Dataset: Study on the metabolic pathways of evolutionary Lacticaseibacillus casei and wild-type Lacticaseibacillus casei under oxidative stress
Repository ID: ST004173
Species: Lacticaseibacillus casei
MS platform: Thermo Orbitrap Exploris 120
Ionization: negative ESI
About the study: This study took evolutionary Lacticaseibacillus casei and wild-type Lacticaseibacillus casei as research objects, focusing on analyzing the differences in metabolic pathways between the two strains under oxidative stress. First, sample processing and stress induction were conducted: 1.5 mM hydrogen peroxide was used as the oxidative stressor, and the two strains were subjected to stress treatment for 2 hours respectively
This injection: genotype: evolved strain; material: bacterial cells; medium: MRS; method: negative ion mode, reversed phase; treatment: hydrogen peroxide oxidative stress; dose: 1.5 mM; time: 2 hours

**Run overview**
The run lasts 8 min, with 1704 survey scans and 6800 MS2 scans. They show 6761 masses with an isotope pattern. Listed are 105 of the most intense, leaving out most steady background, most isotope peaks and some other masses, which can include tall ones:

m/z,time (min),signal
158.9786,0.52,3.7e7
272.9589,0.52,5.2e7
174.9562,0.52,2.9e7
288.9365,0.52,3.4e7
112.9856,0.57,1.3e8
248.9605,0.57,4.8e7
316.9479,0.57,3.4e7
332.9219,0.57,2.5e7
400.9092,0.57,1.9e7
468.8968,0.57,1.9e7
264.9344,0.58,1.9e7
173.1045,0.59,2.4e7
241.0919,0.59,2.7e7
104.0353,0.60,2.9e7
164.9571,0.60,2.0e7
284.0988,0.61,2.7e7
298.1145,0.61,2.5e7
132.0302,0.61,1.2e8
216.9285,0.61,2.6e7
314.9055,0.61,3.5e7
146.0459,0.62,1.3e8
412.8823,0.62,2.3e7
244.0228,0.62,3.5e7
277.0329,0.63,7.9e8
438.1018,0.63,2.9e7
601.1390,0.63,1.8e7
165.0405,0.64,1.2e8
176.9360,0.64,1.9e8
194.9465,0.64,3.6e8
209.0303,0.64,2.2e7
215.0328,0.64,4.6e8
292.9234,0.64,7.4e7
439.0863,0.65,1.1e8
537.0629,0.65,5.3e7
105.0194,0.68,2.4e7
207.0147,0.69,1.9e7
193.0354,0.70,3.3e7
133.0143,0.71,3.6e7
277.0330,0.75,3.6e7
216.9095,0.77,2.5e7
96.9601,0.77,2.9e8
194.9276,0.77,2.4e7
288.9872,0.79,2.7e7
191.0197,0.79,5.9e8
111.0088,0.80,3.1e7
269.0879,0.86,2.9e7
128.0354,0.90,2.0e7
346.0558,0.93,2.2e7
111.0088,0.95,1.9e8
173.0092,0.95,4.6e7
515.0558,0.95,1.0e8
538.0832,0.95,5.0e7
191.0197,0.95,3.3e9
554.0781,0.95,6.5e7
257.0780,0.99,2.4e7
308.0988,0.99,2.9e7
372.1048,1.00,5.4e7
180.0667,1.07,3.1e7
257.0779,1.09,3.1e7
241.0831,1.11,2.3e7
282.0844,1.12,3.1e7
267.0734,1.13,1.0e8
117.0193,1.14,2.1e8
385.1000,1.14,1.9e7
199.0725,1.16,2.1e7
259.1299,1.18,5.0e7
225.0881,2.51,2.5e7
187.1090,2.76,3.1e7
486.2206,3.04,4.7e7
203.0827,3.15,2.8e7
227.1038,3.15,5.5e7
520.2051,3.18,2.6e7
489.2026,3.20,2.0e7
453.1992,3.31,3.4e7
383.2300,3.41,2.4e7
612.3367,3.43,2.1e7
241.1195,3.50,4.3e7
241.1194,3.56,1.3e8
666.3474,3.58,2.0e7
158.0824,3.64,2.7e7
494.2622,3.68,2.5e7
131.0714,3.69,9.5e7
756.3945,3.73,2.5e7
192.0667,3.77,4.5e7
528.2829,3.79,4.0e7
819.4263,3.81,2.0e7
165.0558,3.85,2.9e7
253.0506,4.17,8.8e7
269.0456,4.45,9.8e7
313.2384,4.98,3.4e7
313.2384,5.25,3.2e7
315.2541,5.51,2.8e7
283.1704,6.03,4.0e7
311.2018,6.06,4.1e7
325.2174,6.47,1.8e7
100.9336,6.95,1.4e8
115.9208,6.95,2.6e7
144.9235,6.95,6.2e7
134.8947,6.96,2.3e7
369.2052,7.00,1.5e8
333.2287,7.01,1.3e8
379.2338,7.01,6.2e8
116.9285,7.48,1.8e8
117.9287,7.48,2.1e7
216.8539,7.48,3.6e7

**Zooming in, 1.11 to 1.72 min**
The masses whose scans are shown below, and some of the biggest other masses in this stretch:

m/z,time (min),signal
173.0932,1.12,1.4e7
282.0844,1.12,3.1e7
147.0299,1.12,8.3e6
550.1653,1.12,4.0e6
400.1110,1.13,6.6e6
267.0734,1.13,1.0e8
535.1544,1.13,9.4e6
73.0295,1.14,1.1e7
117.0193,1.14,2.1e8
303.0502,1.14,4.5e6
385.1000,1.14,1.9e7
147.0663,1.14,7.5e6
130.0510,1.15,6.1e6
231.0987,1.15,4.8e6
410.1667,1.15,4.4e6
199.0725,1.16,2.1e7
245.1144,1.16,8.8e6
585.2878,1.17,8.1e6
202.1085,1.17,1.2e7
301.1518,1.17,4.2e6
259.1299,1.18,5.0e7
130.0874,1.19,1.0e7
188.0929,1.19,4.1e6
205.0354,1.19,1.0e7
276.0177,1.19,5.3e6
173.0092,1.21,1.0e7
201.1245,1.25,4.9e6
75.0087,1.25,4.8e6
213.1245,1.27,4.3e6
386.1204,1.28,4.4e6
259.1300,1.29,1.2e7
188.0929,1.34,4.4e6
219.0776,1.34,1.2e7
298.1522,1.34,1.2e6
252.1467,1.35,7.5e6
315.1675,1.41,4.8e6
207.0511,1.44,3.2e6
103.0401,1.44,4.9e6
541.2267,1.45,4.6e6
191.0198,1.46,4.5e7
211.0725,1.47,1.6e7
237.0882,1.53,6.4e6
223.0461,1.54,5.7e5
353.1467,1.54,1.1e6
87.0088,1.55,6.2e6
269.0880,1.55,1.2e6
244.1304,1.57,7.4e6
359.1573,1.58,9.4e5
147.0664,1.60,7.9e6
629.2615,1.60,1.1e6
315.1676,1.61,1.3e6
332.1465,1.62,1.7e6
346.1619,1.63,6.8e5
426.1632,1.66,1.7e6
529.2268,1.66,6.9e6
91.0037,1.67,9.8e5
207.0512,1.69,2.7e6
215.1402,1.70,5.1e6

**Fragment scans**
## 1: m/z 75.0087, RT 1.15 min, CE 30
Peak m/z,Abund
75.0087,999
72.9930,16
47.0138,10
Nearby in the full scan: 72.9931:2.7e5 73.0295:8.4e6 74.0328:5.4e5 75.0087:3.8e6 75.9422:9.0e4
Composition C2H3O3-; not identified further. Possibly formed in the source.

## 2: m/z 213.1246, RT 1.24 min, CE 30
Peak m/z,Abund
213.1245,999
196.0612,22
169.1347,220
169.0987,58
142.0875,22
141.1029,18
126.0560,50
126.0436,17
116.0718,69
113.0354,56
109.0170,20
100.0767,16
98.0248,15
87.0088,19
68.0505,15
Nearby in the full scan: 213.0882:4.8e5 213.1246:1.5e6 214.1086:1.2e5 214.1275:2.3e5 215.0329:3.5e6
[M-H]- of C10H18N2O3; probably H-Pro-Val-OH, CC(C)C(NC(=O)C1CCCN1)C(=O)O or a near isomer. Confidence 0.82. Class: Carboxylic acids and derivatives.
Peaks: 68.0505: C4H6N-; 87.0088: C3H3O3-; 98.0248: C4H4NO2-; 100.0767: C5H10NO-; 113.0354: C4H5N2O2-; 116.0718: C5H10NO2- loss of C5H7NO; 126.0560: C6H8NO2- loss of C4H9NO; 141.1029: C7H13N2O- loss of C3H4O2; 142.0875: C7H12NO2- loss of C3H5NO; 169.0987: C8H13N2O2- loss of C2H4O; 169.1347: C9H17N2O- loss of CO2; 213.1245: C10H17N2O3- precursor

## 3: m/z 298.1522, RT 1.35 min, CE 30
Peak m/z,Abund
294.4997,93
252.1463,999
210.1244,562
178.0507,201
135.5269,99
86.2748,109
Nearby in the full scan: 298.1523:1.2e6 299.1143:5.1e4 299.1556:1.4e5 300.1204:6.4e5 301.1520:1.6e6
Composition C12H20N5O4-; not identified further. Confidence 0.99.
Peaks: 178.0507: C9H8NO3-; 210.1244: C10H16N3O2- loss of C2H4N2O2; 252.1463: C11H18N5O2- loss of CH2O2

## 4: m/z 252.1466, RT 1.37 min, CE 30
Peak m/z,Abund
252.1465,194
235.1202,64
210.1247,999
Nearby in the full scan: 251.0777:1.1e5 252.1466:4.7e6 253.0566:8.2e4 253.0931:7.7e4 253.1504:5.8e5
[M-H]- of C11H19N5O2; a weak lead is Verpacamide A, NC(N)=NCCCC1NC(=O)C2CCCN2C1=O or something close to it. Confidence 0.61. Class: Carboxylic acids and derivatives.
Peaks: 210.1247: C10H16N3O2- loss of CH2N2; 235.1202: C11H15N4O2- loss of NH3; 252.1465: C11H18N5O2- precursor

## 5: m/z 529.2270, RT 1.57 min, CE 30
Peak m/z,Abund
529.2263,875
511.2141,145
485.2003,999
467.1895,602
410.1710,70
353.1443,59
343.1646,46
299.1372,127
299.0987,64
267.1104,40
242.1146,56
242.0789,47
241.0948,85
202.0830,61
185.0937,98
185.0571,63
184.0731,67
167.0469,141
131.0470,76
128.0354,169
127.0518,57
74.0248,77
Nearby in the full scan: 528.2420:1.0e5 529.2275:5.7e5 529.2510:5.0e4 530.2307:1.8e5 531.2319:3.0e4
Composition C21H33N6O10-; not identified further. Confidence 1.00.
Peaks: 74.0248: C2H4NO2-; 127.0518: C5H7N2O2-; 128.0354: C5H6NO3-; 131.0470: C4H7N2O3-; 167.0469: C7H7N2O3-; 184.0731: C7H10N3O3-; 185.0571: C7H9N2O4-; 185.0937: C8H13N2O3-; 202.0830: C7H12N3O4-; 241.0948: C9H13N4O4-; 242.0789: C9H12N3O5-; 242.1146: C10H16N3O4-; 267.1104: C11H15N4O4-; 299.0987: C10H19O10-; 299.1372: C14H21NO6-•; 467.1895: C19H27N6O8- loss of C2H6O2; 485.2003: C19H29N6O9- loss of C2H4O; 529.2263: C21H33N6O10- precursor

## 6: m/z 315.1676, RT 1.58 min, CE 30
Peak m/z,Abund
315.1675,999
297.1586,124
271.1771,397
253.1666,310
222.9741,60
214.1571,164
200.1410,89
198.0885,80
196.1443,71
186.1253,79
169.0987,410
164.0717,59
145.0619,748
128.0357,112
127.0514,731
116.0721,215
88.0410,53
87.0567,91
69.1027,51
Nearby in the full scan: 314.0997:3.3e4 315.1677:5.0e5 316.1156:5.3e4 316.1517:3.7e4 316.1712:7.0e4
Composition C13H23N4O5-; not identified further. Confidence 1.00.
Peaks: 87.0567: C3H7N2O-; 88.0410: C3H6NO2-; 116.0721: C5H10NO2-; 127.0514: C5H7N2O2-; 128.0357: C5H6NO3-; 145.0619: C5H9N2O3-; 164.0717: C9H10NO2-; 169.0987: C8H13N2O2-; 186.1253: C8H16N3O2-; 198.0885: C8H12N3O3-; 200.1410: C9H18N3O2-; 253.1666: C12H21N4O2- loss of CH2O3; 271.1771: C12H23N4O3- loss of CO2; 315.1675: C13H23N4O5- precursor

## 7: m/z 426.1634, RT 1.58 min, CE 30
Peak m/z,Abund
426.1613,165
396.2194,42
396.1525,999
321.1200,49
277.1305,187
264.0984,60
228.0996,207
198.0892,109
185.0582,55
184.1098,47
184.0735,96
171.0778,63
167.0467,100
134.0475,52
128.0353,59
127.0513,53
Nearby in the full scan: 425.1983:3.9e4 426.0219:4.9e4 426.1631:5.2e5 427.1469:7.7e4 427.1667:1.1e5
Ion C17H24N5O8-, likely [M-H]- of C17H25N5O8; structure open. Confidence 0.99. Class: Polypeptides.
Peaks: 127.0513: C5H7N2O2-; 128.0353: C5H6NO3-; 134.0475: C5H4N5-; 167.0467: C7H7N2O3-; 171.0778: C7H11N2O3-; 184.0735: C7H10N3O3-; 184.1098: C8H14N3O2-; 198.0892: C8H12N3O3-; 228.0996: C9H14N3O4-; 264.0984: C12H14N3O4-; 277.1305: C13H17N4O3-; 321.1200: C14H17N4O5-; 396.1525: C16H22N5O7- loss of CH2O; 426.1613: C17H24N5O8- precursor
Ranked candidates for C17H25N5O8 [M-H]-: 0.16 O=C(O)CNC(=O)C(CO)NC(=O)C1CCCN1C(=O)CNC(=O)C1CCC(=O)N1 (in silico); 0.03 O=C(O)CNC(=O)CNC(=O)C1CCCN1C(=O)C(CO)NC(=O)C1CCC(=O)N1 (in silico); 0.81 something else

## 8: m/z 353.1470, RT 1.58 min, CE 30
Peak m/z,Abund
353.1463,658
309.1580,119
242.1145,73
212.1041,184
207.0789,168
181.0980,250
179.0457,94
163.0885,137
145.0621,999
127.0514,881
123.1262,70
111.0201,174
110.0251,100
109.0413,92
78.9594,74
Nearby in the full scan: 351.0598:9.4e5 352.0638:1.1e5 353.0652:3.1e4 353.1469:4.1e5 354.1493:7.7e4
Ion C15H21N4O6-, likely [M-H]- of C15H22N4O6; structure open. Confidence 0.98.
Peaks: 109.0413: C5H5N2O-; 110.0251: C5H4NO2-; 111.0201: C4H3N2O2-; 127.0514: C5H7N2O2-; 145.0621: C5H9N2O3-; 163.0885: C9H11N2O-; 179.0457: C8H7N2O3-; 181.0980: C9H13N2O2-; 212.1041: C9H14N3O3-; 242.1145: C10H16N3O4-; 353.1463: C15H21N4O6- precursor
Ranked candidates for C15H22N4O6 [M-H]-: 0.21 NC(=O)CCC(NC(=O)C1CCCN1C(=O)C1CCC(=O)N1)C(=O)O (in silico); 0.79 something else

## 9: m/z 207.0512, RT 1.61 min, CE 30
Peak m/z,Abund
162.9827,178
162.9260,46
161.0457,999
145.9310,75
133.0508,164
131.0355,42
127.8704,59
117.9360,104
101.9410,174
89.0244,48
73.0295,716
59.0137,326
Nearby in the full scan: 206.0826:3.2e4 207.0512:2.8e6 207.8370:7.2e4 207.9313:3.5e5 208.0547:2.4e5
Composition C7H11O7-; not identified further. Confidence 1.00.
Peaks: 59.0137: C2H3O2-; 73.0295: C3H5O2-; 89.0244: C3H5O3-; 131.0355: C5H7O4- loss of C2H4O3; 133.0508: C5H9O4- loss of C2H2O3; 161.0457: C6H9O5- loss of CH2O2

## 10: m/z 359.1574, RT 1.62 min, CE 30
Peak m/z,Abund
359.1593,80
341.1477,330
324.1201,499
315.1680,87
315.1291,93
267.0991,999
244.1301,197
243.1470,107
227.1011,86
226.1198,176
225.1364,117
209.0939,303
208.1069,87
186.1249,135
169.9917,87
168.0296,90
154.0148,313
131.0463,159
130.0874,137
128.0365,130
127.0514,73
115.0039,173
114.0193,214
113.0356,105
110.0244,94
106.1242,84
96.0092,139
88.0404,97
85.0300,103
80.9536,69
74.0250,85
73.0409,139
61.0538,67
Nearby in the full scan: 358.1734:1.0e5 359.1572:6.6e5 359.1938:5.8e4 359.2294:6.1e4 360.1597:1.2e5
Ion C14H23N4O7-, likely [M-H]- of C14H24N4O7; structure open. Confidence 0.96.
Peaks: 73.0409: C2H5N2O-; 74.0250: C2H4NO2-; 85.0300: C4H5O2-; 88.0404: C3H6NO2-; 96.0092: C4H2NO2-; 110.0244: C5H4NO2-; 113.0356: C4H5N2O2-; 114.0193: C4H4NO3-; 115.0039: C4H3O4-; 127.0514: C5H7N2O2-; 130.0874: C6H12NO2-; 131.0463: C4H7N2O3-; 154.0148: C6H4NO4-; 168.0296: C7H6NO4-; 186.1249: C8H16N3O2-; 209.0939: C10H13N2O3-; 225.1364: C10H17N4O2-; 226.1198: C10H16N3O3-; 243.1470: C10H19N4O3-; 244.1301: C10H18N3O4-; 267.0991: C12H15N2O5- loss of C2H8N2O2; 315.1680: C13H23N4O5- loss of CO2; 324.1201: C14H18N3O6- loss of H2O + NH3; 341.1477: C14H21N4O6- loss of H2O; 359.1593: C14H23N4O7- precursor

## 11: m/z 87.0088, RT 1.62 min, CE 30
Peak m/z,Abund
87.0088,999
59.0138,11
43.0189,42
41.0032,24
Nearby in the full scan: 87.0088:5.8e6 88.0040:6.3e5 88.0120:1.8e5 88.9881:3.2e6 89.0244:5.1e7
Composition C3H3O3-; not identified further. Confidence 1.00.
Peaks: 41.0032: C2HO- loss of CH2O2; 43.0189: C2H3O- loss of CO2; 59.0138: C2H3O2- loss of CO; 87.0088: C3H3O3- precursor

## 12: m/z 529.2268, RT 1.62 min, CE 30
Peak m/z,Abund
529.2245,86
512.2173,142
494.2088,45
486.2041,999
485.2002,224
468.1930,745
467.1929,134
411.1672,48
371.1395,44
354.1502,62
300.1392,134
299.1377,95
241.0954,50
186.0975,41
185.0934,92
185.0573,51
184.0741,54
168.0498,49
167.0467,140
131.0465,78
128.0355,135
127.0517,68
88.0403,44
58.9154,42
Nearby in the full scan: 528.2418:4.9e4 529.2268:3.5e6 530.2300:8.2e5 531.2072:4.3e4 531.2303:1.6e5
Composition C21H33N6O10-; not identified further. This scan alone may not settle the call.

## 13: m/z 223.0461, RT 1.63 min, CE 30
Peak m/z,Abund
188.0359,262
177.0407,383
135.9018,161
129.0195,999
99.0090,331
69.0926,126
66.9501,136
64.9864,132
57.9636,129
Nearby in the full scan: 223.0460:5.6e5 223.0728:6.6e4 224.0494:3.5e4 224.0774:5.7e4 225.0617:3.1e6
Composition C7H11O8-; not identified further. Confidence 1.00.
Peaks: 99.0090: C4H3O3-; 129.0195: C5H5O4- loss of C2H6O4; 177.0407: C6H9O6- loss of CH2O2

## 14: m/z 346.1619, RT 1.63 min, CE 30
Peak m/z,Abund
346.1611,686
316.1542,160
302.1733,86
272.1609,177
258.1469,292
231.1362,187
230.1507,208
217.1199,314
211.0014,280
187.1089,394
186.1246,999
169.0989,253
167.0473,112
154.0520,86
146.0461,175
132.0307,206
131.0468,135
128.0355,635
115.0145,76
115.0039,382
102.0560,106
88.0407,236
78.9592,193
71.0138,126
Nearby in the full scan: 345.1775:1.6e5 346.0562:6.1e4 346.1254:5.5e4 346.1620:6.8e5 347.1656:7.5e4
Ion C14H24N3O7-, likely [M-H]- of C14H25N3O7; structure open. Confidence 0.99. Class: Polypeptides.
Peaks: 71.0138: C3H3O2-; 88.0407: C3H6NO2-; 102.0560: C4H8NO2-; 115.0039: C4H3O4-; 115.0145: C3H3N2O3-; 128.0355: C5H6NO3-; 131.0468: C4H7N2O3-; 132.0307: C4H6NO4-; 146.0461: C5H8NO4-; 169.0989: C8H13N2O2-; 186.1246: C8H16N3O2-; 187.1089: C8H15N2O3-; 217.1199: C9H17N2O4-; 230.1507: C10H20N3O3-; 272.1609: C12H22N3O4- loss of C2H2O3; 346.1611: C14H24N3O7- precursor
Ranked candidates for C14H25N3O7 [M-H]-: 0.05 Leu-Ser-Glu, CC(C)CC(N)C(=O)NC(CO)C(=O)NC(CCC(=O)O)C(=O)O; 0.04 Ile-Ser-Glu, CCC(C)C(N)C(=O)NC(CO)C(=O)NC(CCC(=O)O)C(=O)O; 0.04 Leu-Thr-Asp, CC(C)CC(N)C(=O)NC(C(=O)NC(CC(=O)O)C(=O)O)C(C)O; 0.04 Ile-Thr-Asp, CCC(C)C(N)C(=O)NC(C(=O)NC(CC(=O)O)C(=O)O)C(C)O; 0.83 something else

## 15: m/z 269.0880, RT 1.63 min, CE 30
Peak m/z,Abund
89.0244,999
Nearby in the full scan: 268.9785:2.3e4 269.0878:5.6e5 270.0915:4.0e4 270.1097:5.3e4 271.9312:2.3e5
Composition C9H17O9-; not identified further. Confidence 0.92.
Peaks: 89.0244: C3H5O3-

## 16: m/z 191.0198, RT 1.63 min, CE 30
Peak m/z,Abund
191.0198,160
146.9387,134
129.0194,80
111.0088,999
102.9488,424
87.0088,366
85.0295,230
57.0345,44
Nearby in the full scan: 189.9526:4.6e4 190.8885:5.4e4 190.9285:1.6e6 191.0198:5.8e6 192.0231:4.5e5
[M-H]- of Citric acid (C6H8O7); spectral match. O=C(O)CC(O)(CC(=O)O)C(=O)O Isomers are not excluded. Belongs to Carboxylic acids and derivatives.
Peaks: 57.0345: C3H5O-; 85.0295: C4H5O2-; 87.0088: C3H3O3-; 111.0088: C5H3O3- loss of CH4O4; 129.0194: C5H5O4- loss of CH2O3; 191.0198: C6H7O7- precursor

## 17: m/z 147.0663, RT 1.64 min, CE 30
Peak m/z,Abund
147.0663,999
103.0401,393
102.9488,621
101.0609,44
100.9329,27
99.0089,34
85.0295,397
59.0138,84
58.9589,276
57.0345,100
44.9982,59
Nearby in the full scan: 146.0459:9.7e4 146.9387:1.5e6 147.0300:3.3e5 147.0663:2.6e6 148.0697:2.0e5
Composition C6H11O4-; not identified further. Confidence 0.98.
Peaks: 44.9982: CHO2-; 57.0345: C3H5O- loss of C3H6O3; 59.0138: C2H3O2- loss of C4H8O2; 85.0295: C4H5O2- loss of C2H6O2; 99.0089: C4H3O3-; 101.0609: C5H9O2- loss of CH2O2; 103.0401: C4H7O3- loss of C2H4O; 147.0663: C6H11O4- precursor

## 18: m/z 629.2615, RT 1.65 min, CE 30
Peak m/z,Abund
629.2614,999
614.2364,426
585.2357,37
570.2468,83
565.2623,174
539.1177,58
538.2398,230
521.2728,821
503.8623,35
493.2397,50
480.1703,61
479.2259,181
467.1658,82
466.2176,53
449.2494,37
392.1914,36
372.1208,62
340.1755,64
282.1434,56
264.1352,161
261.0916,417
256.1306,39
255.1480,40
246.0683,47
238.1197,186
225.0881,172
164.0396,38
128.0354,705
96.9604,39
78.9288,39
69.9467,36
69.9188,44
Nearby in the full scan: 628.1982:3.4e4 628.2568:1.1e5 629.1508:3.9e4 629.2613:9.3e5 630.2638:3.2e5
Ion C26H41N6O10S-, likely [M-H]- of C26H42N6O10S; structure open. Confidence 0.97. Class: Polypeptides.
Peaks: 96.9604: HO4S-; 128.0354: C5H6NO3-; 164.0396: C5H10NO3S-; 225.0881: C10H13N2O4-; 238.1197: C11H16N3O3-; 256.1306: C11H18N3O4-; 264.1352: C13H18N3O3-; 479.2259: C21H31N6O7-; 521.2728: C24H37N6O7-; 538.2398: C25H36N3O10- loss of CH5N3S; 565.2623: C25H37N6O9- loss of CH4OS; 570.2468: C24H38N6O8S-•; 585.2357: C24H37N6O9S- loss of C2H4O; 614.2364: C25H38N6O10S-•; 629.2614: C26H41N6O10S- precursor
Ranked candidates for C26H42N6O10S [M-H]-: 0.21 CS(=O)CCC(NC(=O)C1CCCN1C(=O)C(CCC(=O)O)NC(=O)C(CCCCN)NC(=O)C1CCC(=O)N1)C(=O)O (in silico); 0.79 something else

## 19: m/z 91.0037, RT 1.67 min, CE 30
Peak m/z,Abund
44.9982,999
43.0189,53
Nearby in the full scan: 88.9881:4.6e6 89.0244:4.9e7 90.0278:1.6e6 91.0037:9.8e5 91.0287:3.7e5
Composition C2H3O4-; not identified further. This scan alone may not settle the call. Confidence 0.93.
Peaks: 44.9982: CHO2- loss of CH2O2

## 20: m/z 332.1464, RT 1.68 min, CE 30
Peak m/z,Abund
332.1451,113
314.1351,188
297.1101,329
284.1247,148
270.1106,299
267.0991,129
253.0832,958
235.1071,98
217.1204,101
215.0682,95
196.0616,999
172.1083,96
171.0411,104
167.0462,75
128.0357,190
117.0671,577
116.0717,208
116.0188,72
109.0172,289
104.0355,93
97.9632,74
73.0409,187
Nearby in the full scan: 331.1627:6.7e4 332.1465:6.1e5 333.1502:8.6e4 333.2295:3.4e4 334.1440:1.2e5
Composition C13H22N3O7-; not identified further. Confidence 1.00.
Peaks: 73.0409: C2H5N2O-; 104.0355: C3H6NO3-; 109.0172: C5H3NO2-•; 116.0717: C5H10NO2-; 117.0671: C4H9N2O2-; 128.0357: C5H6NO3-; 167.0462: C7H7N2O3-; 171.0411: C6H7N2O4-; 172.1083: C7H14N3O2-; 196.0616: C9H10NO4-; 215.0682: C8H11N2O5-; 217.1204: C9H17N2O4-; 253.0832: C11H13N2O5-; 267.0991: C12H15N2O5-; 284.1247: C12H18N3O5- loss of CH4O2; 297.1101: C13H17N2O6- loss of H2O + NH3; 314.1351: C13H20N3O6- loss of H2O; 332.1451: C13H22N3O7- precursor

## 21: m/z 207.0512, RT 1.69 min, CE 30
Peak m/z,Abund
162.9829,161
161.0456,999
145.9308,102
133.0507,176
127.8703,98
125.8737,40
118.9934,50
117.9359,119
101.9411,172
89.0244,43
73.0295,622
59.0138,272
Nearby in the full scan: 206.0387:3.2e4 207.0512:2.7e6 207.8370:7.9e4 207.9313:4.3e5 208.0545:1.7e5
Composition C7H11O7-; not identified further. Confidence 1.00.
Peaks: 59.0138: C2H3O2-; 73.0295: C3H5O2-; 89.0244: C3H5O3-; 133.0507: C5H9O4- loss of C2H2O3; 161.0456: C6H9O5- loss of CH2O2

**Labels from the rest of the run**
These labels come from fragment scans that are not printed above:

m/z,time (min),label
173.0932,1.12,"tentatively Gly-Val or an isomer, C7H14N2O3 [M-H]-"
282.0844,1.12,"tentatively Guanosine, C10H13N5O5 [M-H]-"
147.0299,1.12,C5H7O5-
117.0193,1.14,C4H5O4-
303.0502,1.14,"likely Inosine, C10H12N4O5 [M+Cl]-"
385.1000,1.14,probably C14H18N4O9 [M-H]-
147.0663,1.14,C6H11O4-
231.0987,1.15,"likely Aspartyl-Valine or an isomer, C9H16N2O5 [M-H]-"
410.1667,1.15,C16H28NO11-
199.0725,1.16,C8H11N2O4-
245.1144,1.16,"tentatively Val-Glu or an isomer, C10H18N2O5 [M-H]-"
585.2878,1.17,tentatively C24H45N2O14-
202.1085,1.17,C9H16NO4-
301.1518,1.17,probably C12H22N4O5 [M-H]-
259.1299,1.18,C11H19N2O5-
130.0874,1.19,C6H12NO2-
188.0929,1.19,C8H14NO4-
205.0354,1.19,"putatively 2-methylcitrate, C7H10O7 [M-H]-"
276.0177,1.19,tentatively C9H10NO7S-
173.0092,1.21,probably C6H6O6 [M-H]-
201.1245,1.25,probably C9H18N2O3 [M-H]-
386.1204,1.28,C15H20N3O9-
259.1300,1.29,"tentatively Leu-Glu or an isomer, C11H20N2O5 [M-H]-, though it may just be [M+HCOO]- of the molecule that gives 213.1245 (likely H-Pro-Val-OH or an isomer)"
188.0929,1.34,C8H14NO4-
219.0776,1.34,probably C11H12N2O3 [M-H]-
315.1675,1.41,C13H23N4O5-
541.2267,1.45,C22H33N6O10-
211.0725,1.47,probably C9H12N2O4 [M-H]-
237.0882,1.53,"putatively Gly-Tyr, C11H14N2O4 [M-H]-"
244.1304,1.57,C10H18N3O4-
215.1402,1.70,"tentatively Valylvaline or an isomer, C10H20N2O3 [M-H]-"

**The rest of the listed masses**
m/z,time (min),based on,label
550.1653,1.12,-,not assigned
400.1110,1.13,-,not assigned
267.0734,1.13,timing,probably [M-H]- of the molecule that gives 303.0502 (likely Inosine)
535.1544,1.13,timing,probably [2M-H]- of the molecule that gives 303.0502 (likely Inosine)
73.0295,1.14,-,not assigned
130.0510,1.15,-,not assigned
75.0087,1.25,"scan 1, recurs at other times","probably C2H3O3- (perhaps background, or a peak's tail)"
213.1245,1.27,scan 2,"likely H-Pro-Val-OH or an isomer, C10H18N2O3 [M-H]-"
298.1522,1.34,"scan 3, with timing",probably [M+HCOO]- of the molecule that gives 252.1467 (tentatively Verpacamide A or an isomer)
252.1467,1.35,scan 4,"tentatively Verpacamide A or an isomer, C11H19N5O2 [M-H]-"
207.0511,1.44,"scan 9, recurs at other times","C7H11O7- (perhaps background, or a peak's tail)"
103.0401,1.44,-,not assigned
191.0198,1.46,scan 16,"putatively Citric acid, C6H8O7 [M-H]-"
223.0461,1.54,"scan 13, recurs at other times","C7H11O8- (perhaps background, or a peak's tail)"
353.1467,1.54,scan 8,probably C15H22N4O6 [M-H]-
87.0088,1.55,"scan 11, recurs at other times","C3H3O3- (perhaps background, or a peak's tail)"
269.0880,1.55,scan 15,C9H17O9-
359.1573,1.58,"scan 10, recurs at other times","probably C14H24N4O7 [M-H]- (perhaps background, or a peak's tail)"
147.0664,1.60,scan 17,C6H11O4-
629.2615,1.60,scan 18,probably C26H42N6O10S [M-H]-
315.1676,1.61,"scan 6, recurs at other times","C13H23N4O5- (perhaps background, or a peak's tail)"
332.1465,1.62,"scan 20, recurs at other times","C13H22N3O7- (perhaps background, or a peak's tail)"
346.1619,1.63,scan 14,probably C14H25N3O7 [M-H]-
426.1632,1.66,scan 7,probably C17H25N5O8 [M-H]-
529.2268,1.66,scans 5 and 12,C21H33N6O10-
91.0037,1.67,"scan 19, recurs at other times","probably C2H3O4- (perhaps background, or a peak's tail)"
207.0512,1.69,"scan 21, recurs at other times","C7H11O7- (perhaps background, or a peak's tail)"

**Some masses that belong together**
- At 1.14 min, 3 masses probably come from one molecule, likely Inosine (C10H12N4O5): 303.0502 [M+Cl]-, 267.0734 [M-H]- and 535.1544 [2M-H]-.
- At 1.35 min, 2 masses probably come from one molecule, tentatively Verpacamide A or an isomer (C11H19N5O2): 252.1467 [M-H]- and 298.1522 [M+HCOO]-.